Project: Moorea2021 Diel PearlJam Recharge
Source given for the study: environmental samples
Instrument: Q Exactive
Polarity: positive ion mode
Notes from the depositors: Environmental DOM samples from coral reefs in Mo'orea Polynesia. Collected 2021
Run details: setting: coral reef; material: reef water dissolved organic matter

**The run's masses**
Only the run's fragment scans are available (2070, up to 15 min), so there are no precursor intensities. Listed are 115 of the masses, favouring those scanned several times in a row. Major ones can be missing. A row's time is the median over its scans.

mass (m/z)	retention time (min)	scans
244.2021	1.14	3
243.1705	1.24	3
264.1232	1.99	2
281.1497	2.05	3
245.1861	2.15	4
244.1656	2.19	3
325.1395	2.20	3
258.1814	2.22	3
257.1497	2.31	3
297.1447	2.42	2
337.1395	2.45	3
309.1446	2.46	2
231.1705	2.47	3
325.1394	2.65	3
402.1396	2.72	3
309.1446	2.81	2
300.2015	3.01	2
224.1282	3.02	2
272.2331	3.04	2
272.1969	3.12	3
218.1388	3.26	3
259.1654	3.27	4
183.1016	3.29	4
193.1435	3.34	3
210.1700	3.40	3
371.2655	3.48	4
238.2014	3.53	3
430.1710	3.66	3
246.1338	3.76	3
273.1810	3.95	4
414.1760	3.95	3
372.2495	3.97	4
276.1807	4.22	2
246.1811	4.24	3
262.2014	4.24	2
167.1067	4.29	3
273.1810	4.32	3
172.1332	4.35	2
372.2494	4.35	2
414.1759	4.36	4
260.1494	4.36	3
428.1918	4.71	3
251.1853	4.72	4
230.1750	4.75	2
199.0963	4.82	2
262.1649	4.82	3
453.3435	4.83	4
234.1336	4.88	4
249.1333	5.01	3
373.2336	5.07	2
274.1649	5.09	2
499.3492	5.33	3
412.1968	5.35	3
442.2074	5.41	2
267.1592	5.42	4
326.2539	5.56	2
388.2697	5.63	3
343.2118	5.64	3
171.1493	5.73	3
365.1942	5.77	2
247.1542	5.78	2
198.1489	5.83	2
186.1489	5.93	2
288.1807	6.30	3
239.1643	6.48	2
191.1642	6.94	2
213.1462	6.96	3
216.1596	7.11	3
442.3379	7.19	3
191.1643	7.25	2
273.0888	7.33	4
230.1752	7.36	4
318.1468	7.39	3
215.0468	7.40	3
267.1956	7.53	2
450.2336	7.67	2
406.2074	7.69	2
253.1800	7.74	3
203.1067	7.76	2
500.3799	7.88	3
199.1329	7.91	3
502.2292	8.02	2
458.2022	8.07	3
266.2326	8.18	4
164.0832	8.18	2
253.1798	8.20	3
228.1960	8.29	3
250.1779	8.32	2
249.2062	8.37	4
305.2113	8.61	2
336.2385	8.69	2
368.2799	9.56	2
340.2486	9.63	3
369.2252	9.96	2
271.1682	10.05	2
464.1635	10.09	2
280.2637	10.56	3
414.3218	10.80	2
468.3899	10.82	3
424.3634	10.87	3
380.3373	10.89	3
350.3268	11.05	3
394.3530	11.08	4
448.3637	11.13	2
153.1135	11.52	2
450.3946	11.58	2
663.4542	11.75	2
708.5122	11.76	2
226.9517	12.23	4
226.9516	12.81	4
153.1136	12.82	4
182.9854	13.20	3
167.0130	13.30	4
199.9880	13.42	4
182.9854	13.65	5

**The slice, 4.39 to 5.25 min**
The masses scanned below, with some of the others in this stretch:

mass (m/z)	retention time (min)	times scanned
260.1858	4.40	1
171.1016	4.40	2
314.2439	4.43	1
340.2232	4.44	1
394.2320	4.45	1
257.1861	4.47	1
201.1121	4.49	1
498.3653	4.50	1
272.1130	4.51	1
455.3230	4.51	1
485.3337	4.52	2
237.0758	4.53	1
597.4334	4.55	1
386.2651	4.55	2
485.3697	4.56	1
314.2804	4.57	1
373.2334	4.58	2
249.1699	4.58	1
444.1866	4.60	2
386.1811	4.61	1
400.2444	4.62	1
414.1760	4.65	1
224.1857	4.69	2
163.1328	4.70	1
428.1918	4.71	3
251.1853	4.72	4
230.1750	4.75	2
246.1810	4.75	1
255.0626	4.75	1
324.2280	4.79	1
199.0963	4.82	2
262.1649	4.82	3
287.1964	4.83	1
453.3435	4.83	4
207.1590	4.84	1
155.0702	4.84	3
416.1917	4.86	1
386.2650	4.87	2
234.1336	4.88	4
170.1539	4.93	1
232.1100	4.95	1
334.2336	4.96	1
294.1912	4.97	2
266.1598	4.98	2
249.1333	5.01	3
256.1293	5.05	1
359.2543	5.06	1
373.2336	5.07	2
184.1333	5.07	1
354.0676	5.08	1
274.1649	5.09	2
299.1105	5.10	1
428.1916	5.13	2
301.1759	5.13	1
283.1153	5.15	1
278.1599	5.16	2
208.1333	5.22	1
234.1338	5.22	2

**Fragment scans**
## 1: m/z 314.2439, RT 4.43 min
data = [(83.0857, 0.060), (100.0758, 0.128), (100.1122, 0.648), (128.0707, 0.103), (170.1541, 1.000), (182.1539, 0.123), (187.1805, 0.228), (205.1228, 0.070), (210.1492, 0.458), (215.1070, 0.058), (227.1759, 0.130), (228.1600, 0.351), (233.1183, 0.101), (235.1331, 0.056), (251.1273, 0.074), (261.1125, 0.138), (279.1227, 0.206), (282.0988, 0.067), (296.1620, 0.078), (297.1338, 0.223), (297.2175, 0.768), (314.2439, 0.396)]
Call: Ion C16H32N3O3+, likely [M+H]+ of C16H31N3O3; structure open. Class: Fatty Acyls.
Fragment ions: 314.2439: precursor; 297.2175: C16H29N2O3+; 228.1600: C12H22NO3+; 227.1759: C12H23N2O2+; 210.1492: C12H20NO2+; 187.1805: C10H23N2O+; 182.1539: C11H20NO+; 170.1541: C10H20NO+; 128.0707: C6H10NO2+; 100.1122: C6H14N+; 100.0758: C5H10NO+; 83.0857: C6H11+

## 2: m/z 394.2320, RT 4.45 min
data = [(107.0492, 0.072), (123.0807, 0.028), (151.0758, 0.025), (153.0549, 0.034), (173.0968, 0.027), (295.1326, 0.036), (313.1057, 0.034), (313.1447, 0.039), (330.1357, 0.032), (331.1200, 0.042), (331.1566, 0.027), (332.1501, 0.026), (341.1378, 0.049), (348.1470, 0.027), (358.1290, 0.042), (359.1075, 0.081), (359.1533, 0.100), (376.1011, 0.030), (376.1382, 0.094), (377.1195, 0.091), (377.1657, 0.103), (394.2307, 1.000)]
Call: Composition C18H33N3NaO5+; not identified further. Another ion of the same compound would help confirm this.

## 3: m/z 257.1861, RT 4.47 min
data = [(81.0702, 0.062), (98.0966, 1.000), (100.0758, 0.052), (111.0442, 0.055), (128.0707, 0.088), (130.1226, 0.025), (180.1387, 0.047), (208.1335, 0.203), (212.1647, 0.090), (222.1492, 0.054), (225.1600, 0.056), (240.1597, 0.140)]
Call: Ion C13H25N2O3+, likely [M+H]+ of C13H24N2O3; structure open.
Fragment ions: 240.1597: C13H22NO3+; 225.1600: C12H21N2O2+; 222.1492: C13H20NO2+; 212.1647: C12H22NO2+; 208.1335: C12H18NO2+; 180.1387: C11H18NO+; 128.0707: C6H10NO2+; 111.0442: C6H7O2+; 100.0758: C5H10NO+; 98.0966: C6H12N+; 81.0702: C6H9+

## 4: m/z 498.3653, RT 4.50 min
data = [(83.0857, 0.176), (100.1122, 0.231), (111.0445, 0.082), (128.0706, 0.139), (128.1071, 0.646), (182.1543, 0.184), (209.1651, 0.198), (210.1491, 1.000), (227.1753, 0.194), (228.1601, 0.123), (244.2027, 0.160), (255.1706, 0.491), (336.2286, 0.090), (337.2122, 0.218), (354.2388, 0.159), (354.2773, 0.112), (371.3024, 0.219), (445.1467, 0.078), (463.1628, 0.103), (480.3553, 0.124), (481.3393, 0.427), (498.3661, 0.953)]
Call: Ion C25H48N5O5+, likely [M+H]+ of C25H47N5O5; structure open.
Fragment ions: 498.3661: precursor; 481.3393: C25H45N4O5+; 480.3553: C25H46N5O4+; 371.3024: C19H39N4O3+; 354.2388: C18H32N3O4+; 337.2122: C18H29N2O4+; 336.2286: C18H30N3O3+; 255.1706: C13H23N2O3+; 244.2027: C12H26N3O2+; 228.1601: C12H22NO3+; 227.1753: C12H23N2O2+; 210.1491: C12H20NO2+; 209.1651: C12H21N2O+; 182.1543: C11H20NO+; 128.1071: C7H14NO+; 128.0706: C6H10NO2+; 111.0445: C6H7O2+; 100.1122: C6H14N+; 83.0857: C6H11+

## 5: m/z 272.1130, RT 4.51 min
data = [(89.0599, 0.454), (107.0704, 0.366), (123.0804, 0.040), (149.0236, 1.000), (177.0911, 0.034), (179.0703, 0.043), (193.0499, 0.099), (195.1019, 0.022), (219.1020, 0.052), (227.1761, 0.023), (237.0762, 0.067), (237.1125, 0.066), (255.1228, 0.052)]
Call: [M+NH4]+ of C12H14O6; best candidate, uncertain: 2-[2-(2-hydroxyethoxy)ethoxycarbonyl]benzoic acid, O=C(O)c1ccccc1C(=O)OCCOCCO. Class: Benzene and substituted derivatives.
Fragment ions: 237.0762: C12H13O5+; 193.0499: C10H9O4+; 179.0703: C10H11O3+; 149.0236: C8H5O3+; 123.0804: C8H11O+; 107.0704: C4H11O3+; 89.0599: C4H9O2+
Chance of each structure for C12H14O6 [M+NH4]+: 2-[2-(2-hydroxyethoxy)ethoxycarbonyl]benzoic acid, O=C(O)c1ccccc1C(=O)OCCOCCO, p=0.64; not listed, p=0.36

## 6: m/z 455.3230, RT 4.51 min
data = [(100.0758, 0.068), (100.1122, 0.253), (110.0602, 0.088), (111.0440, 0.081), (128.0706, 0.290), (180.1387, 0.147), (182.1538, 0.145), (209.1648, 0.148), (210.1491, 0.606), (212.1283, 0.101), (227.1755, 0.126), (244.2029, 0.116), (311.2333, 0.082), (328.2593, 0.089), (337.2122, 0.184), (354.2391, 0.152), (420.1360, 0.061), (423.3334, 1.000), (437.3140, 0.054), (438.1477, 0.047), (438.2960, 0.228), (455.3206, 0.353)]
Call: Composition C23H43N4O5+; not identified further.
Fragment ions: 455.3206: precursor; 438.2960: C23H40N3O5+; 437.3140: C23H41N4O4+; 354.2391: C18H32N3O4+; 337.2122: C18H29N2O4+; 328.2593: C17H34N3O3+; 311.2333: C17H31N2O3+; 244.2029: C12H26N3O2+; 227.1755: C12H23N2O2+; 212.1283: C11H18NO3+; 210.1491: C12H20NO2+; 209.1648: C12H21N2O+; 182.1538: C11H20NO+; 180.1387: C11H18NO+; 128.0706: C6H10NO2+; 111.0440: C6H7O2+; 110.0602: C6H8NO+; 100.1122: C6H14N+; 100.0758: C5H10NO+

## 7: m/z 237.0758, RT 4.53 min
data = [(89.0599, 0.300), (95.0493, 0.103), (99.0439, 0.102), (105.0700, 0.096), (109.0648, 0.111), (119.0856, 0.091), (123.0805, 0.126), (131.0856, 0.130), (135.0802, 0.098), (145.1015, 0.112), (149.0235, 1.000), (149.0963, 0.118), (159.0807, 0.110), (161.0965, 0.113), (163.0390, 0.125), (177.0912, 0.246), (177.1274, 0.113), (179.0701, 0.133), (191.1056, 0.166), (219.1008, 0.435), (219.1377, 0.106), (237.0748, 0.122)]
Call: Appears at about the same time as scan 5, and together they fit one molecule, C12H14O6, as [M+NH4]+ there and [M+H-H2O]+ here. The ion is then C12H13O5+.
Fragment ions: 237.0748: precursor; 179.0701: C10H11O3+; 163.0390: C9H7O3+; 159.0807: C11H11O+; 149.0963: C10H13O+; 149.0235: C8H5O3+; 135.0802: C9H11O+; 131.0856: C10H11+; 123.0805: C8H11O+; 119.0856: C9H11+; 109.0648: C7H9O+; 105.0700: C8H9+; 99.0439: C5H7O2+; 95.0493: C6H7O+; 89.0599: C4H9O2+

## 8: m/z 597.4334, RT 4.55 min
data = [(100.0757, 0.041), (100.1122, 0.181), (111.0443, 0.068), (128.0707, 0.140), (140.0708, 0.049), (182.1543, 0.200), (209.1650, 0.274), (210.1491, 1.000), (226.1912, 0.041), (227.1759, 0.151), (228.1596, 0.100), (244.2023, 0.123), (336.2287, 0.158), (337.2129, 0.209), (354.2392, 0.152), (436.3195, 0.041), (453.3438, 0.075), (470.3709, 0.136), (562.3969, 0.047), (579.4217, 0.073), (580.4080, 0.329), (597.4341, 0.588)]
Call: Ion C30H57N6O6+, likely [M+H]+ of C30H56N6O6; structure open. Class: Fatty Acyls.
Fragment ions: 597.4341: precursor; 580.4080: C30H54N5O6+; 579.4217: C30H55N6O5+; 562.3969: C30H52N5O5+; 470.3709: C24H48N5O4+; 453.3438: C24H45N4O4+; 354.2392: C18H32N3O4+; 337.2129: C18H29N2O4+; 336.2287: C18H30N3O3+; 244.2023: C12H26N3O2+; 228.1596: C12H22NO3+; 227.1759: C12H23N2O2+; 226.1912: C12H24N3O+; 210.1491: C12H20NO2+; 209.1650: C12H21N2O+; 182.1543: C11H20NO+; 140.0708: C7H10NO2+; 128.0707: C6H10NO2+; 111.0443: C6H7O2+; 100.1122: C6H14N+; 100.0757: C5H10NO+
Chance of each structure for C30H56N6O6 [M+H]+: NC(=O)CCCCC(=O)NCCCCCCNC(=O)CCCCC(=O)NCCCCCCNC(=O)CCCCC(N)=O (in silico), p=0.14; not listed, p=0.86

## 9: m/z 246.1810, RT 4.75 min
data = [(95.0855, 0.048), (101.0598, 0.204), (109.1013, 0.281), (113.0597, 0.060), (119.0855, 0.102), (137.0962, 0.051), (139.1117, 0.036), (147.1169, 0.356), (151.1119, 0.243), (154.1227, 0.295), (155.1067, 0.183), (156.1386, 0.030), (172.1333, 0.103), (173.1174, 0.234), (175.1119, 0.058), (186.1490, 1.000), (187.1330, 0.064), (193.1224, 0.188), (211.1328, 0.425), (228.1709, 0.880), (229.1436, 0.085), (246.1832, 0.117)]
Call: Neutral losses: H2O to 228.1709. Low-mass fragments fit 173.1174 C9H17O3+, 172.1333 C9H18NO2+, 155.1067 C9H15O2+, 154.1227 C9H16NO+, 151.1119 C10H15O+, 137.0962 C9H13O+, 113.0597 C6H9O2+, 109.1013 C8H13+, 101.0598 C5H9O2+. No formula scored well. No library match.

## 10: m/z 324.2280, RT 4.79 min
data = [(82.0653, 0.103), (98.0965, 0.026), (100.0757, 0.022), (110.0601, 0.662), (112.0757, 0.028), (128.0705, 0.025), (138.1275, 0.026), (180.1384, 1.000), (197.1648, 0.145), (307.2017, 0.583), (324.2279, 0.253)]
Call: Composition C17H30N3O3+; not identified further.
Fragment ions: 324.2279: precursor; 307.2017: C17H27N2O3+; 197.1648: C11H21N2O+; 180.1384: C11H18NO+; 110.0601: C6H8NO+; 82.0653: C5H8N+

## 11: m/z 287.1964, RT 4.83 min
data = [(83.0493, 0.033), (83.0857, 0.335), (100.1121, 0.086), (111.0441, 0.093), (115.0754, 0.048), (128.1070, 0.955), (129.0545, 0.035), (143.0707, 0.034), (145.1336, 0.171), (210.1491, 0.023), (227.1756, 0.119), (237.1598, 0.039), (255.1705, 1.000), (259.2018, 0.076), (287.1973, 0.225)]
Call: Composition C14H27N2O4+; not identified further.
Fragment ions: 287.1973: precursor; 259.2018: C13H27N2O3+; 255.1705: C13H23N2O3+; 227.1756: C12H23N2O2+; 145.1336: C7H17N2O+; 128.1070: C7H14NO+; 115.0754: C6H11O2+; 111.0441: C6H7O2+; 100.1121: C6H14N+; 83.0857: C6H11+

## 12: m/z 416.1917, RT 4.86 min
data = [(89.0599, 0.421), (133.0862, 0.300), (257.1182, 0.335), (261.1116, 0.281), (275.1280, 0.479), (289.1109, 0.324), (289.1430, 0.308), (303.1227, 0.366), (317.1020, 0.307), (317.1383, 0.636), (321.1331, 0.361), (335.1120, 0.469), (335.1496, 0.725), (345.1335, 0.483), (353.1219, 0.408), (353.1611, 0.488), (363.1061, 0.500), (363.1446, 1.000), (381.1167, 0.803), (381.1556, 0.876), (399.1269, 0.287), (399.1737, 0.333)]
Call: Ion C19H30NO9+, likely [M+NH4]+ of C19H26O9; structure open.
Fragment ions: 381.1556: C19H25O8+; 363.1446: C19H23O7+; 345.1335: C19H21O6+; 335.1496: C18H23O6+; 335.1120: C17H19O7+; 321.1331: C17H21O6+; 317.1383: C18H21O5+; 317.1020: C17H17O6+; 303.1227: C17H19O5+; 289.1430: C17H21O4+; 275.1280: C16H19O4+; 257.1182: C16H17O3+; 133.0862: C6H13O3+; 89.0599: C4H9O2+

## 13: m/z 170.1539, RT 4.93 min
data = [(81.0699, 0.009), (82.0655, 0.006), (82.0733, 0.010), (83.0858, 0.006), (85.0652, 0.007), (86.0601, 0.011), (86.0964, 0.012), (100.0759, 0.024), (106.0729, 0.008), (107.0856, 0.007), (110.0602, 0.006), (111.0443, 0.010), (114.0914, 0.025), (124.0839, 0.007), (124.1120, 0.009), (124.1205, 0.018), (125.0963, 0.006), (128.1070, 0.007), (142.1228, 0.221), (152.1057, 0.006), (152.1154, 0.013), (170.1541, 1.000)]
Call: Composition C10H20NO+; not identified further.
Fragment ions: 170.1541: precursor; 142.1228: C8H16NO+; 124.1120: C8H14N+; 114.0914: C6H12NO+; 100.0759: C5H10NO+; 86.0964: C5H12N+; 86.0601: C4H8NO+; 81.0699: C6H9+

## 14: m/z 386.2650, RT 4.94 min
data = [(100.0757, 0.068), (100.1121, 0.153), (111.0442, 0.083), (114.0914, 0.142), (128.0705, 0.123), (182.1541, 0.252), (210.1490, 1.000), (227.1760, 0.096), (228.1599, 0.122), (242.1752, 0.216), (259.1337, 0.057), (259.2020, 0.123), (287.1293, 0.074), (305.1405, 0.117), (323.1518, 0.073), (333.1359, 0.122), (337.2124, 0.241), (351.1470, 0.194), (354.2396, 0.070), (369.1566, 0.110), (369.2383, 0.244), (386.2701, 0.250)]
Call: Ion C19H36N3O5+, likely [M+H]+ of C19H35N3O5; structure open.
Fragment ions: 369.2383: C19H33N2O5+; 354.2396: C18H32N3O4+; 337.2124: C18H29N2O4+; 259.2020: C13H27N2O3+; 242.1752: C13H24NO3+; 228.1599: C12H22NO3+; 227.1760: C12H23N2O2+; 210.1490: C12H20NO2+; 182.1541: C11H20NO+; 128.0705: C6H10NO2+; 114.0914: C6H12NO+; 111.0442: C6H7O2+; 100.1121: C6H14N+; 100.0757: C5H10NO+

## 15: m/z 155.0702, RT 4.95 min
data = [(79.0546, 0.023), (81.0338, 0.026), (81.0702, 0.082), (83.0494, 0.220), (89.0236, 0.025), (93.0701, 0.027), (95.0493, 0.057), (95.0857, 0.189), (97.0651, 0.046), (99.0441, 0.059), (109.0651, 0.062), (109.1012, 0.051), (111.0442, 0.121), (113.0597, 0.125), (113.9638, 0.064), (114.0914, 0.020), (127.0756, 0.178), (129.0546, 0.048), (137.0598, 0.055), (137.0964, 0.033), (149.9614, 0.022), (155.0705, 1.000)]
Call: Composition C8H11O3+; not identified further.
Fragment ions: 155.0705: precursor; 137.0598: C8H9O2+; 129.0546: C6H9O3+; 127.0756: C7H11O2+; 113.0597: C6H9O2+; 111.0442: C6H7O2+; 109.0651: C7H9O+; 99.0441: C5H7O2+; 97.0651: C6H9O+; 95.0493: C6H7O+; 93.0701: C7H9+; 89.0236: C3H5O3+; 83.0494: C5H7O+; 81.0702: C6H9+; 81.0338: C5H5O+; 79.0546: C6H7+

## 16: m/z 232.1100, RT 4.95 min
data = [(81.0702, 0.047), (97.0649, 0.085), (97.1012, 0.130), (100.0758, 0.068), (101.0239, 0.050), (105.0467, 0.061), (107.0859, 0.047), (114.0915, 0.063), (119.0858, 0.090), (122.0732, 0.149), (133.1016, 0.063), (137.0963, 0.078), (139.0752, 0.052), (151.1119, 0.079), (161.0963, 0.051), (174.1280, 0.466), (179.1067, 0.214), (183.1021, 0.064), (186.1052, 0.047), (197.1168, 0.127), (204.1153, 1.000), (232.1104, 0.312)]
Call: Ion C11H19ClNO2+, likely [M+H-H2O]+ of C11H20ClNO3; structure open. This scan alone may not settle the call.
Fragment ions: 232.1104: precursor; 204.1153: C10H19ClNO+; 186.1052: C10H17ClN+; 151.1119: C10H15O+; 139.0752: C8H11O2+; 137.0963: C9H13O+; 133.1016: C10H13+; 122.0732: C5H13ClN+; 119.0858: C9H11+; 114.0915: C6H12NO+; 107.0859: C8H11+; 105.0467: C5H10Cl+; 100.0758: C5H10NO+; 97.1012: C7H13+; 97.0649: C6H9O+; 81.0702: C6H9+
Chance of each structure: O=C(O)CCCCC(=O)NCCCCCCl as [M+H-H2O]+ (in silico), p=0.12; 1-(5-chloropentyl)azepane-2,7-dione, O=C1CCCCC(=O)N1CCCCCCl as [M+H]+, p=0.04; not listed, p=0.84

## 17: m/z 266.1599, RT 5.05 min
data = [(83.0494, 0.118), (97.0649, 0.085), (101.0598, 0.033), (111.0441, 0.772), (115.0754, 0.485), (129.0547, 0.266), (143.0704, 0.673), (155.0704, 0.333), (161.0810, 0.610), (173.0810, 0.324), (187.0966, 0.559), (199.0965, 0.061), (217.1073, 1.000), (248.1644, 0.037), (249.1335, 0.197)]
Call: Ion C11H24NO6+, likely [M+NH4]+ of C11H20O6; structure open.
Fragment ions: 249.1335: C11H21O6+; 217.1073: C10H17O5+; 199.0965: C10H15O4+; 187.0966: C9H15O4+; 173.0810: C8H13O4+; 161.0810: C7H13O4+; 155.0704: C8H11O3+; 143.0704: C7H11O3+; 129.0547: C6H9O3+; 115.0754: C6H11O2+; 111.0441: C6H7O2+; 97.0649: C6H9O+; 83.0494: C5H7O+
Chance of each structure for C11H20O6 [M+NH4]+: 6-O-[2-(2-hydroxyethoxy)ethyl] 1-O-methyl hexanedioate, COC(=O)CCCCC(=O)OCCOCCO (in silico), p=0.15; O=C(O)CCCCCC(=O)OCCOCCO (in silico), p=0.03; not listed, p=0.82

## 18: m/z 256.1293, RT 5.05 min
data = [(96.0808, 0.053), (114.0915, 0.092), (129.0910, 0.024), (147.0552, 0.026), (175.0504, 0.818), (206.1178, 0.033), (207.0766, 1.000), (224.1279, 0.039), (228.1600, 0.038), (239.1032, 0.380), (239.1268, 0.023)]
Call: Ion C11H18N3O4+, likely [M+NH4]+ of C11H14N2O4; structure open. Class: Benzene and substituted derivatives.
Fragment ions: 239.1032: C11H15N2O4+; 207.0766: C10H11N2O3+; 175.0504: C9H7N2O2+; 114.0915: C6H12NO+; 96.0808: C6H10N+
Chance of each structure for C11H14N2O4 [M+NH4]+: Obtucarbamate A, COC(=O)Nc1ccc(C)c(NC(=O)OC)c1, p=0.21; Obtucarbamate B, COC(=O)Nc1cccc(NC(=O)OC)c1C, p=0.04; not listed, p=0.75

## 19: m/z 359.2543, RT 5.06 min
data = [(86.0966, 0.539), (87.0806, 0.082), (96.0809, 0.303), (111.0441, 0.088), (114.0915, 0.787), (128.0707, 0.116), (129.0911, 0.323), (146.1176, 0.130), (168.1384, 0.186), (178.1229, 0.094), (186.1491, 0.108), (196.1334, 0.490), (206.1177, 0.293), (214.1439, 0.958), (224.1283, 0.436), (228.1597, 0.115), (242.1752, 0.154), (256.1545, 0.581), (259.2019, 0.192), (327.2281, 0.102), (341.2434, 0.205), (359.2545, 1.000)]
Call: Ion C18H35N2O5+, likely [M+H]+ of C18H34N2O5; structure open. Class: Fatty Acyls.
Fragment ions: 359.2545: precursor; 341.2434: C18H33N2O4+; 327.2281: C17H31N2O4+; 259.2019: C13H27N2O3+; 256.1545: C13H22NO4+; 242.1752: C13H24NO3+; 228.1597: C12H22NO3+; 214.1439: C11H20NO3+; 196.1334: C11H18NO2+; 186.1491: C10H20NO2+; 178.1229: C11H16NO+; 168.1384: C10H18NO+; 146.1176: C7H16NO2+; 129.0911: C7H13O2+; 128.0707: C6H10NO2+; 114.0915: C6H12NO+; 111.0441: C6H7O2+; 96.0809: C6H10N+; 87.0806: C5H11O+; 86.0966: C5H12N+

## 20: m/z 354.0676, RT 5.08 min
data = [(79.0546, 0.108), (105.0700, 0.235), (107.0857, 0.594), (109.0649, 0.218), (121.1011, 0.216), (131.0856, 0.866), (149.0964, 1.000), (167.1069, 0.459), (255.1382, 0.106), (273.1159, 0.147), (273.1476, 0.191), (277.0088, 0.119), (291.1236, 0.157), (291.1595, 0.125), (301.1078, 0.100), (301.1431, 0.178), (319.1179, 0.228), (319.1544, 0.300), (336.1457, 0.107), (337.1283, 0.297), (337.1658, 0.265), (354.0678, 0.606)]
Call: Low-mass fragments fit 149.0964 C10H13O+, 131.0856 C10H11+, 121.1011 C9H13+, 109.0649 C7H9O+, 107.0857 C8H11+, 105.0700 C8H9+, 79.0546 C6H7+. Tentative formulas, best first: C15H17ClN3O3S+, score 0.40. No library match.

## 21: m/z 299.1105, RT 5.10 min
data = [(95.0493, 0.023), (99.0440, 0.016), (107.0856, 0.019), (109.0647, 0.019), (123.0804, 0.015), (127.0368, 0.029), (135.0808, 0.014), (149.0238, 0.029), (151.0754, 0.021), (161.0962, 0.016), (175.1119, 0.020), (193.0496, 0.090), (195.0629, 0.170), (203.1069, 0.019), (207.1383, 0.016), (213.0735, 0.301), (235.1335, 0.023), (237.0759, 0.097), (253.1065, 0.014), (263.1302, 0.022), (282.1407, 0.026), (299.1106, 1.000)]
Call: Ion C12H20NaO7+, likely [M+Na]+ of C12H20O7; structure open.
Fragment ions: 299.1106: precursor; 213.0735: C8H14NaO5+; 195.0629: C8H12NaO4+; 193.0496: C10H9O4+; 161.0962: C11H13O+; 151.0754: C9H11O2+; 149.0238: C8H5O3+; 135.0808: C9H11O+; 127.0368: C4H8NaO3+; 123.0804: C8H11O+; 109.0647: C7H9O+; 107.0856: C8H11+; 99.0440: C5H7O2+; 95.0493: C6H7O+
Chance of each structure for C12H20O7 [M+Na]+: 3R-[3R-(3R-Hydroxybutyryloxy)-butyryloxy)buteric acid, CC(O)CC(=O)OC(C)CC(=O)OC(C)CC(=O)O, p=0.15; not listed, p=0.85

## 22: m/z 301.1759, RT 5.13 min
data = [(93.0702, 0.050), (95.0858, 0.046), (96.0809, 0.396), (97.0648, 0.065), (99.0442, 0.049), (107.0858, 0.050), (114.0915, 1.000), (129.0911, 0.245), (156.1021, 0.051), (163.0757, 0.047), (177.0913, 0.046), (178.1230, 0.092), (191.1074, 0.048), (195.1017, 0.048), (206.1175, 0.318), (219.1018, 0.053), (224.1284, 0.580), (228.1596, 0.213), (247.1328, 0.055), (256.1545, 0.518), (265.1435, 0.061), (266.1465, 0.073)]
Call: Composition C14H25N2O5+; not identified further.
Fragment ions: 256.1545: C13H22NO4+; 228.1596: C12H22NO3+; 224.1284: C12H18NO3+; 219.1018: C13H15O3+; 206.1175: C12H16NO2+; 195.1017: C11H15O3+; 191.1074: C12H15O2+; 178.1230: C11H16NO+; 177.0913: C11H13O2+; 163.0757: C10H11O2+; 156.1021: C8H14NO2+; 129.0911: C7H13O2+; 114.0915: C6H12NO+; 107.0858: C8H11+; 99.0442: C5H7O2+; 97.0648: C6H9O+; 96.0809: C6H10N+; 95.0858: C7H11+; 93.0702: C7H9+

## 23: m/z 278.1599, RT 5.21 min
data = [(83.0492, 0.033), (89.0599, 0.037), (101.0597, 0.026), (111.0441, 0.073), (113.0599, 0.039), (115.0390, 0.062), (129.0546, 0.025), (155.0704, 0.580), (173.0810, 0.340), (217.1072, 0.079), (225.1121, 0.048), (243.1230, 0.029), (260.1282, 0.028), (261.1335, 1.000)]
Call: [M+NH4]+ of C12H20O6; best candidate, uncertain: 1,4,7,10-tetraoxacyclohexadecane-11,16-dione, O=C1CCCCC(=O)OCCOCCOCCO1.
Fragment ions: 261.1335: C12H21O6+; 225.1121: C12H17O4+; 217.1072: C10H17O5+; 173.0810: C8H13O4+; 115.0390: C5H7O3+; 111.0441: C6H7O2+
Chance of each structure for C12H20O6 [M+NH4]+: 1,4,7,10-tetraoxacyclohexadecane-11,16-dione, O=C1CCCCC(=O)OCCOCCOCCO1, p=0.59; not listed, p=0.41

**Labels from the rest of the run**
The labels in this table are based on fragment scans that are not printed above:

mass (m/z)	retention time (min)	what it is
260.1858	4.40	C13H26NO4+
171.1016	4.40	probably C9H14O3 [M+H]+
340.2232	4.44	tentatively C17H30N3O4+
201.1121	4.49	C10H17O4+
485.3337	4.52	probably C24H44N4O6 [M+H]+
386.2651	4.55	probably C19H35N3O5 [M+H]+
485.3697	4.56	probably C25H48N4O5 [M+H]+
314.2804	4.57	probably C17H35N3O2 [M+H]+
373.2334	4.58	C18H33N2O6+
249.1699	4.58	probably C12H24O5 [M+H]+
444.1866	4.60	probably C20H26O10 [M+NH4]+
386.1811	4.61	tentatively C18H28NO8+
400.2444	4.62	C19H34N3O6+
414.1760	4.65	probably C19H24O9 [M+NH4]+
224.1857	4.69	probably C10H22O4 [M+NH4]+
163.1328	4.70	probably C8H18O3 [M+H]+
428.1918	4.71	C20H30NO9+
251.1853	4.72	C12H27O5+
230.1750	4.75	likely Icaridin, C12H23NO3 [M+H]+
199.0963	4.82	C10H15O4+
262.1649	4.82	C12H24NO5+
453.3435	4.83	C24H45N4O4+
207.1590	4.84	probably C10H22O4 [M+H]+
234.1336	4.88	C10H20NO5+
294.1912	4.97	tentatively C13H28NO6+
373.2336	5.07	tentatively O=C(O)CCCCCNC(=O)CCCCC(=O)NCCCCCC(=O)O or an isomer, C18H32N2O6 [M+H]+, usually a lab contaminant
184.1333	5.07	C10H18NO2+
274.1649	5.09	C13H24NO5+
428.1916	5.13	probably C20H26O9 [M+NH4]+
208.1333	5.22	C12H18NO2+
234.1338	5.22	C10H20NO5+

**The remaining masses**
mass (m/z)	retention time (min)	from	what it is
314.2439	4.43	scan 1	probably C16H31N3O3 [M+H]+
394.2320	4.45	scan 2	probably C18H33N3NaO5+
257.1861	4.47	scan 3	probably C13H24N2O3 [M+H]+
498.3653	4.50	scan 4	probably C25H47N5O5 [M+H]+
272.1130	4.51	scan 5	tentatively 2-[2-(2-hydroxyethoxy)ethoxycarbonyl]benzoic acid, C12H14O6 [M+NH4]+, usually a lab contaminant
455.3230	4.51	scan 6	C23H43N4O5+
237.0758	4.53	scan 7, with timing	probably [M+H-H2O]+ of the molecule that gives 272.1130 (C12H14O6), usually a lab contaminant
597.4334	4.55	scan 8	probably C30H56N6O6 [M+H]+
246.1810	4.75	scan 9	unknown
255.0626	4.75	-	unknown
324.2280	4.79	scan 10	C17H30N3O3+
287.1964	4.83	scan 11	C14H27N2O4+
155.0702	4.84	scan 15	C8H11O3+
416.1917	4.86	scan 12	probably C19H26O9 [M+NH4]+
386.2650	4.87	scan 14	probably C19H35N3O5 [M+H]+
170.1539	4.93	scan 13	C10H20NO+
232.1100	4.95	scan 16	probably C11H20ClNO3 [M+H-H2O]+
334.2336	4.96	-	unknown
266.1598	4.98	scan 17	probably C11H20O6 [M+NH4]+
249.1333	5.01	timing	probably [M+H]+ of the molecule that gives 266.1598 (C11H20O6)
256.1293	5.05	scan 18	probably C11H14N2O4 [M+NH4]+
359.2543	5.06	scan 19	probably C18H34N2O5 [M+H]+
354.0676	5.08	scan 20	unknown
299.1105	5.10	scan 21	probably C12H20O7 [M+Na]+
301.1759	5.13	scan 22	C14H25N2O5+
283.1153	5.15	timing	probably [M+Na]+ of the molecule that gives 278.1599 (tentatively 1,4,7,10-tetraoxacyclohexadecane-11,16-dione), usually a lab contaminant
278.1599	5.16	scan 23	tentatively 1,4,7,10-tetraoxacyclohexadecane-11,16-dione, C12H20O6 [M+NH4]+, usually a lab contaminant

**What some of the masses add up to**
- At 4.51 min, 2 masses probably come from one molecule, tentatively 2-[2-(2-hydroxyethoxy)ethoxycarbonyl]benzoic acid (C12H14O6), usually a lab contaminant: 272.1130 [M+NH4]+ and 237.0758 [M+H-H2O]+.
- At 4.98 min, 2 masses probably come from one molecule, C11H20O6: 266.1598 [M+NH4]+ and 249.1333 [M+H]+.
- At 5.16 min, 2 masses probably come from one molecule, tentatively 1,4,7,10-tetraoxacyclohexadecane-11,16-dione (C12H20O6), usually a lab contaminant: 278.1599 [M+NH4]+ and 283.1153 [M+Na]+.